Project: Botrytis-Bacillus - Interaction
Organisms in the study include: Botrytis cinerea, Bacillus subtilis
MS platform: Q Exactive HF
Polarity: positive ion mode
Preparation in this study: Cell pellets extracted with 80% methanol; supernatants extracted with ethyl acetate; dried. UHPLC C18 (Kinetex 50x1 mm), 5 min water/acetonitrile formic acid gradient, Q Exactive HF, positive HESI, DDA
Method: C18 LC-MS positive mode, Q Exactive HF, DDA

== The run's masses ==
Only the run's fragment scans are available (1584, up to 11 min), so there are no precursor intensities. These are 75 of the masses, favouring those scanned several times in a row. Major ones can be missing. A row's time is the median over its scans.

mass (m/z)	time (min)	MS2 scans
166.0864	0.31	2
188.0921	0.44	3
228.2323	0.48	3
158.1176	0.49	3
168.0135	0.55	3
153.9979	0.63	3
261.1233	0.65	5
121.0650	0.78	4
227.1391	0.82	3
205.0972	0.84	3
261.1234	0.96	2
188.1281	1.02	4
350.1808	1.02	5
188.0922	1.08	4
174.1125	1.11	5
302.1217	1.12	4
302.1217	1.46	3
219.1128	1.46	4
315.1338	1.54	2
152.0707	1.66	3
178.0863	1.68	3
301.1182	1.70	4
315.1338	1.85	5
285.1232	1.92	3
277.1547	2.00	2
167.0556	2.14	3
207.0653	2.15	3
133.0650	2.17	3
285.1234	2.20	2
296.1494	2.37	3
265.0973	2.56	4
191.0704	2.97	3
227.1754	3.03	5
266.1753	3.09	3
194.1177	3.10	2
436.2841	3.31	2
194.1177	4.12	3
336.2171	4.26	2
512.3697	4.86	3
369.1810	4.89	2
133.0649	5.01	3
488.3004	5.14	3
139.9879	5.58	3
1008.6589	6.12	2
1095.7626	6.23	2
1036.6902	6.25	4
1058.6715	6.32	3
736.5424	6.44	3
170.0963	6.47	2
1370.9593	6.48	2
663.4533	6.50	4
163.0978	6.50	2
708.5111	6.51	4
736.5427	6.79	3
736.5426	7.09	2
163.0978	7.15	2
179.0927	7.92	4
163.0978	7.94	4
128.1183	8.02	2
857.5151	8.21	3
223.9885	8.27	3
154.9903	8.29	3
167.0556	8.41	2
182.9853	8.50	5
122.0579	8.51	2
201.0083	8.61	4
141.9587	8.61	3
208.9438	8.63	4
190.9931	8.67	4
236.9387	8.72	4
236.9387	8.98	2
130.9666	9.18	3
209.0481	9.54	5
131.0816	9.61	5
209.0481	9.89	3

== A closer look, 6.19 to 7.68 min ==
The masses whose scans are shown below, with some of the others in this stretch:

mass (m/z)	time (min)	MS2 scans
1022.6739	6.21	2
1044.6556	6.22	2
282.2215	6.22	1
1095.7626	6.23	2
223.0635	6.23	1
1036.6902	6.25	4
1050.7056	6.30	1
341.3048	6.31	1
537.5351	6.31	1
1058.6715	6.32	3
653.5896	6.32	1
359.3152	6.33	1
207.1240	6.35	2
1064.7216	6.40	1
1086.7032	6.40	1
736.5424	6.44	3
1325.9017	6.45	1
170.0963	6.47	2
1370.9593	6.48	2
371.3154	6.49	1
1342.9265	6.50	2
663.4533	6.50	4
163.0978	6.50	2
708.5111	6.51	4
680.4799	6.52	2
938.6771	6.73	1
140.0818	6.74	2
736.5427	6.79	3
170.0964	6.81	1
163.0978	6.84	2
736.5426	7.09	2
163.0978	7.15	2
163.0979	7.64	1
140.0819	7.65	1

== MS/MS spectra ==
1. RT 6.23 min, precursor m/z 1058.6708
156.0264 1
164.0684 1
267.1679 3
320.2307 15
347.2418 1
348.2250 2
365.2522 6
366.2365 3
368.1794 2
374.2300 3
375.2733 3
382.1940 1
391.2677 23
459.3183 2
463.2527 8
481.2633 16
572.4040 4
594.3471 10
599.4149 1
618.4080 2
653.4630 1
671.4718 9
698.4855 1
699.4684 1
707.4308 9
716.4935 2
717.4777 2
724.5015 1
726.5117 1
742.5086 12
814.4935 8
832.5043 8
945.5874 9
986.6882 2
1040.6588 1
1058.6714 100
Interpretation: Ion C53H93N7NaO13+, likely [M+Na]+ of C53H93N7O13; structure open.
Peak assignments:
- 348.2250 C14H30N5O5+
- 945.5874 C47H82N6NaO12+
- 1058.6714 C53H93N7NaO13+ (precursor)

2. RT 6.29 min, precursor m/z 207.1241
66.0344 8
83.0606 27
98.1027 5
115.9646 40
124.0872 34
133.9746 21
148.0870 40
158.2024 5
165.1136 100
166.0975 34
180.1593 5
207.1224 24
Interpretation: The ion is C10H15N4O+.
Peak assignments:
- 66.0344 C4H4N+
- 83.0606 C4H7N2+
- 124.0872 C6H10N3+
- 148.0870 C8H10N3+
- 165.1136 C8H13N4+
- 166.0975 C8H12N3O+
- 207.1224 C10H15N4O+ (precursor)

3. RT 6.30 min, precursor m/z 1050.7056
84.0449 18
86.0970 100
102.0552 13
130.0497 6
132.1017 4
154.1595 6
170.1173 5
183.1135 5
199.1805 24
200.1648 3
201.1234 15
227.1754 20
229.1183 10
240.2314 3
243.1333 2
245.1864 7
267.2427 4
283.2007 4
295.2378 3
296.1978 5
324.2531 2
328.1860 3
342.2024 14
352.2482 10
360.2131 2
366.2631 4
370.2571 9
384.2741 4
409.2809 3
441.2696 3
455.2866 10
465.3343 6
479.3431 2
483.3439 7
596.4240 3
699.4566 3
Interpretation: Ion C54H96N7O13+, likely [M+H]+ of C54H95N7O13; structure open. Likely class: Peptidomimetics.
Peak assignments:
- 84.0449 C4H6NO+
- 86.0970 C5H12N+
- 102.0552 C4H8NO2+
- 130.0497 C5H8NO3+
- 154.1595 C10H20N+
- 170.1173 C9H16NO2+
- 183.1135 C9H15N2O2+
- 199.1805 C11H23N2O+
- 201.1234 C9H17N2O3+
- 227.1754 C12H23N2O2+
- 229.1183 C10H17N2O4+
- 245.1864 C12H25N2O3+
- 296.1978 C15H26N3O3+
- 342.2024 C16H28N3O5+
- 352.2482 C20H34NO4+
- 366.2631 C17H32N7O2+
Candidates for C54H95N7O13 [M+H]+, with the chance of each:
- 0.19 CC(C)CCCCCCCCCC1CC(=O)NC(CCC(=O)O)C(=O)NC(CC(C)C)C(=O)NC(CC(C)C)C(=O)NC(CC(C)C)C(=O)NC(CC(=O)O)C(=O)NC(CC(C)C)C(=O)NC(CC(C)C)C(=O)O1 (in silico)
- 0.03 [Ile4,7]Surfactin, CCCCCCCCCCCCC1CC(=O)NC(CCC(=O)O)C(=O)NC(CC(C)C)C(=O)NC(CC(C)C)C(=O)NC(C(C)CC)C(=O)NC(CC(=O)O)C(=O)NC(CC(C)C)C(=O)NC(C(C)CC)C(=O)O1
- 0.78 something else

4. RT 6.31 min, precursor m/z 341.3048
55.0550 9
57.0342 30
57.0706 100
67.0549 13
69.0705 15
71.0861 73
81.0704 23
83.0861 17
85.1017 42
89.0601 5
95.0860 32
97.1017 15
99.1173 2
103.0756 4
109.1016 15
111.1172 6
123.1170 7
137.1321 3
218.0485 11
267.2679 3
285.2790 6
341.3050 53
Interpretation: The ion is C21H41O3+. Possibly formed in the source.
Peak assignments:
- 55.0550 C4H7+
- 57.0342 C3H5O+
- 57.0706 C4H9+
- 67.0549 C5H7+
- 69.0705 C5H9+
- 71.0861 C5H11+
- 81.0704 C6H9+
- 83.0861 C6H11+
- 85.1017 C6H13+
- 95.0860 C7H11+
- 97.1017 C7H13+
- 109.1016 C8H13+
- 111.1172 C8H15+
- 123.1170 C9H15+
- 285.2790 C18H37O2+
- 341.3050 C21H41O3+ (precursor)

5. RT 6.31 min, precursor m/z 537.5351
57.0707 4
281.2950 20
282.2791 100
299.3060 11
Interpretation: [M+H]+ of C34H68N2O2; probably N-[2-(hexadecanoylamino)ethyl]hexadecanamide, CCCCCCCCCCCCCCCC(=O)NCCNC(=O)CCCCCCCCCCCCCCC or a near isomer. Likely class: Fatty Acyls.
Peak assignments:
- 281.2950 C18H37N2+
- 282.2791 C18H36NO+
- 299.3060 C18H39N2O+

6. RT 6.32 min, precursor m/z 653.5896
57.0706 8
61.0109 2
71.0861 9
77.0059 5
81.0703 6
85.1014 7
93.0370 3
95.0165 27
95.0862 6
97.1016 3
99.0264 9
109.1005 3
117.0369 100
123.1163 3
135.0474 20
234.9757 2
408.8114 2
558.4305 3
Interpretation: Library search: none. Formula candidates: C41H81O3S+, score 0.12. Low-mass fragments fit 95.0862 C7H11+, 85.1014 C6H13+, 81.0703 C6H9+, 71.0861 C5H11+, 57.0706 C4H9+.

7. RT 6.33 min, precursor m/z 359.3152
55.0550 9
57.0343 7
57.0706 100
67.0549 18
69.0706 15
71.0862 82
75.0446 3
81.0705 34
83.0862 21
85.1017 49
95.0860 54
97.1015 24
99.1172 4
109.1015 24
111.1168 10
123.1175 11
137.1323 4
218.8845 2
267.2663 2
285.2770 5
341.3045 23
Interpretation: MG 18:0, C21H42O4, [M+H]+ (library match).
Peak assignments:
- 55.0550 C4H7+
- 57.0343 C3H5O+
- 57.0706 C4H9+
- 67.0549 C5H7+
- 69.0706 C5H9+
- 71.0862 C5H11+
- 75.0446 C3H7O2+
- 81.0705 C6H9+
- 83.0862 C6H11+
- 85.1017 C6H13+
- 95.0860 C7H11+
- 97.1015 C7H13+
- 99.1172 C7H15+
- 109.1015 C8H13+
- 111.1168 C8H15+
- 123.1175 C9H15+
- 137.1323 C10H17+
- 341.3045 C21H41O3+

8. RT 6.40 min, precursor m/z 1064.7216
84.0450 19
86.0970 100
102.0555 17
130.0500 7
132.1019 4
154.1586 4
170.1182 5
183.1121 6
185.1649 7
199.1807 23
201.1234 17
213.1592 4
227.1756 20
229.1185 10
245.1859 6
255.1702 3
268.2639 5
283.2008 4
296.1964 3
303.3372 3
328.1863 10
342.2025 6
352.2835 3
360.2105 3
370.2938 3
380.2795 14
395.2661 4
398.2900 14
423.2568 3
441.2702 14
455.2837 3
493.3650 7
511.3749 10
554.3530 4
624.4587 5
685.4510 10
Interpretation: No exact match. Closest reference: Surfactin B, CC(C)CCCCCCCCC1CC(=O)NC(CCC(=O)O)C(=O)NC(CC(C)C)C(=O)NC(CC(C)C)C(=O)NC(C(C)C)C(=O)NC(CC(=O)O)C(=O)NC(CC(C)C)C(=O)NC(CC(C)C)C(=O)O1 ([M+H]+ 1022.6748), shifted by +42.0470 (+C3H6). 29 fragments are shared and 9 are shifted. That gives C55H97N7O13 ([M+H]+). Reads as C3H6 more (longer chain).
Peak assignments:
- 84.0450 C4H6NO+
- 86.0970 C5H12N+
- 102.0555 C4H8NO2+
- 130.0500 C5H8NO3+
- 132.1019 C6H14NO2+
- 154.1586 C10H20N+
- 170.1182 C9H16NO2+
- 185.1649 C10H21N2O+
- 199.1807 C11H23N2O+
- 201.1234 C9H17N2O3+
- 227.1756 C12H23N2O2+
- 229.1185 C10H17N2O4+
- 245.1859 C12H25N2O3+
- 255.1702 C13H23N2O3+
- 268.2639 C17H34NO+
- 342.2025 C16H28N3O5+
- 352.2835 C17H34N7O+
- 370.2938 C17H36N7O2+

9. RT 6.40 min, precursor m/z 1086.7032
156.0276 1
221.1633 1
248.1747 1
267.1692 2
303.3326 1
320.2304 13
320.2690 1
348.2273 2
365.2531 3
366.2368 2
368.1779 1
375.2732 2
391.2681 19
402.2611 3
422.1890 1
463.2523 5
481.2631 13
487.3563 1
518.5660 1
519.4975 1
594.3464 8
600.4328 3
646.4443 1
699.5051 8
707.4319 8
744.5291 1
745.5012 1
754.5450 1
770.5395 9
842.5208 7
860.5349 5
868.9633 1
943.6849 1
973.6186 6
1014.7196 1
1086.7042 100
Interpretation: Appears at about the same time as scan 8, and the two masses fit one molecule, C55H97N7O13, as [M+H]+ there and [M+Na]+ here. So this ion is probably C55H97N7NaO13+.
Peak assignments:
- 267.1692 C12H24N2NaO3+
- 348.2273 C17H31N3NaO3+
- 973.6186 C49H86N6NaO12+
- 1086.7042 C55H97N7NaO13+ (precursor)

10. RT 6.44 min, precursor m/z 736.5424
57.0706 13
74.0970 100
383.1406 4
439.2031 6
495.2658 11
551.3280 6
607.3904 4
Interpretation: Ion formula probably C51H71NNaO+. This scan alone may not settle the call.
Peak assignments:
- 57.0706 C4H9+
- 74.0970 C4H12N+
- 439.2031 C31H28NaO+
- 495.2658 C35H36NaO+
- 551.3280 C39H44NaO+

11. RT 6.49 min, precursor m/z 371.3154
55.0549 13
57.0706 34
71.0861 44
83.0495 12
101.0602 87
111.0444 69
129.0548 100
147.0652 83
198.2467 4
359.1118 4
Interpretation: [M+H]+, C22H42O4, CCCCC(CC)COC(=O)CCCCC(=O)OCC(CC)CCCC, Di(2-ethylhexyl) adipate [level 2].
Peak assignments:
- 55.0549 C4H7+
- 57.0706 C4H9+ (piece *CCCC)
- 71.0861 C5H11+
- 83.0495 C5H7O+
- 101.0602 C5H9O2+
- 111.0444 C6H7O2+
- 129.0548 C6H9O3+
- 147.0652 C6H11O4+

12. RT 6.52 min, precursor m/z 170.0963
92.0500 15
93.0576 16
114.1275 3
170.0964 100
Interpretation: The ion is C12H12N+.
Peak assignments:
- 92.0500 C6H6N+
- 93.0576 C6H7N+•
- 170.0964 C12H12N+ (precursor)

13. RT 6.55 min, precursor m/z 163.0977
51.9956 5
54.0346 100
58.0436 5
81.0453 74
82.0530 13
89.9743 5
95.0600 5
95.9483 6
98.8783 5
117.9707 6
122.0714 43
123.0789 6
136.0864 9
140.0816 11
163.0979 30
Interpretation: The ion is C8H11N4+.
Peak assignments:
- 54.0346 C3H4N+
- 81.0453 C4H5N2+
- 95.0600 C5H7N2+
- 122.0714 C6H8N3+
- 136.0864 C7H10N3+
- 163.0979 C8H11N4+ (precursor)

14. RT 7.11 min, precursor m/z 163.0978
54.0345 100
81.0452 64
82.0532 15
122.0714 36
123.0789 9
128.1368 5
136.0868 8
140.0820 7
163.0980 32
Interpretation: The ion is C8H11N4+.
Peak assignments:
- 54.0345 C3H4N+
- 81.0452 C4H5N2+
- 122.0714 C6H8N3+
- 136.0868 C7H10N3+
- 163.0980 C8H11N4+ (precursor)

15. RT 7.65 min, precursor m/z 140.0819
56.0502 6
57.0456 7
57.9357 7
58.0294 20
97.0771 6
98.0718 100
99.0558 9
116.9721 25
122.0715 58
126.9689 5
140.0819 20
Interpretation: Ion C6H10N3O+, likely [M+H]+ of C6H9N3O; structure open.
Peak assignments:
- 56.0502 C3H6N+
- 57.0456 C2H5N2+
- 58.0294 C2H4NO+
- 97.0771 C5H9N2+
- 98.0718 C4H8N3+
- 99.0558 C4H7N2O+
- 122.0715 C6H8N3+
- 140.0819 C6H10N3O+ (precursor)
Candidates for C6H9N3O [M+H]+, with the chance of each:
- 0.07 N-(1-methylpyrazol-4-yl)acetamide, CC(=O)Nc1cnn(C)c1
- 0.06 N-(2-methyl-1H-imidazol-5-yl)acetamide, CC(=O)Nc1cnc(C)[nH]1
- 0.87 something else

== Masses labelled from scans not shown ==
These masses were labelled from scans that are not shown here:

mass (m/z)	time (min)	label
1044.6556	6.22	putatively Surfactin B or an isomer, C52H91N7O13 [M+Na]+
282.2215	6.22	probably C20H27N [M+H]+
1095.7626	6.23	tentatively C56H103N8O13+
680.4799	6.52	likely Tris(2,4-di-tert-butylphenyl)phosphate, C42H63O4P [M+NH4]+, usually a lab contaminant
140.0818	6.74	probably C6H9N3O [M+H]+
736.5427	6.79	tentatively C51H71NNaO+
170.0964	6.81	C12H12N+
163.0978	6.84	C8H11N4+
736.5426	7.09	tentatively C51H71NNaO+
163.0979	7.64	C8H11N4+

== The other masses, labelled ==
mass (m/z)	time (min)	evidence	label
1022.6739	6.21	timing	probably [M+H]+ of the molecule that gives 1044.6556 (putatively Surfactin B or an isomer)
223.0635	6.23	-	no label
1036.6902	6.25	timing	probably [M+H]+ of the molecule that gives 1058.6715 (C53H93N7O13)
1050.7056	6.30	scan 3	probably C54H95N7O13 [M+H]+
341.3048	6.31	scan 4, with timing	probably [M+H-H2O]+ of the molecule that gives 359.3152 (putatively MG 18:0)
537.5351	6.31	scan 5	likely N-[2-(hexadecanoylamino)ethyl]hexadecanamide or an isomer, C34H68N2O2 [M+H]+, usually a lab contaminant
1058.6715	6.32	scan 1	probably C53H93N7O13 [M+Na]+
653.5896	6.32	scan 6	no label
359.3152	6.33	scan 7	putatively MG 18:0, C21H42O4 [M+H]+
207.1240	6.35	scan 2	C10H15N4O+
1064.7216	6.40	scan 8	probably C55H97N7O13 [M+H]+
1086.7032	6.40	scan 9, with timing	probably [M+Na]+ of the molecule that gives 1064.7216 (C55H97N7O13)
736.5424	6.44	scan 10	tentatively C51H71NNaO+
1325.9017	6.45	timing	probably [2M+H]+ of the molecule that gives 680.4799 (likely Tris(2,4-di-tert-butylphenyl)phosphate), usually a lab contaminant
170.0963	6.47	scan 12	C12H12N+
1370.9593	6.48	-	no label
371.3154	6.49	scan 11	putatively Di(2-ethylhexyl) adipate, C22H42O4 [M+H]+, usually a lab contaminant
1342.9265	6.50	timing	probably [2M+NH4]+ of the molecule that gives 680.4799 (likely Tris(2,4-di-tert-butylphenyl)phosphate), usually a lab contaminant
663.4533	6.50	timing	probably [M+H]+ of the molecule that gives 680.4799 (likely Tris(2,4-di-tert-butylphenyl)phosphate), usually a lab contaminant
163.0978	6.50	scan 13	C8H11N4+
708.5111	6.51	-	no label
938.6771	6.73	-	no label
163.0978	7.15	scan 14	C8H11N4+
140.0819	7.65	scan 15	probably C6H9N3O [M+H]+

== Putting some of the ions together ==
- At 6.22 min, 2 masses probably come from one molecule, putatively Surfactin B or an isomer (C52H91N7O13): 1044.6556 [M+Na]+ and 1022.6739 [M+H]+.
- At 6.32 min, 2 masses probably come from one molecule, C53H93N7O13: 1058.6715 [M+Na]+ and 1036.6902 [M+H]+.
- At 6.33 min, 2 masses probably come from one molecule, putatively MG 18:0 (C21H42O4): 359.3152 [M+H]+ and 341.3048 [M+H-H2O]+.
- At 6.40 min, 2 masses probably come from one molecule, C55H97N7O13: 1064.7216 [M+H]+ and 1086.7032 [M+Na]+.
- At 6.52 min, 4 masses probably come from one molecule, likely Tris(2,4-di-tert-butylphenyl)phosphate (C42H63O4P), usually a lab contaminant: 680.4799 [M+NH4]+, 663.4533 [M+H]+, 1325.9017 [2M+H]+ and 1342.9265 [2M+NH4]+.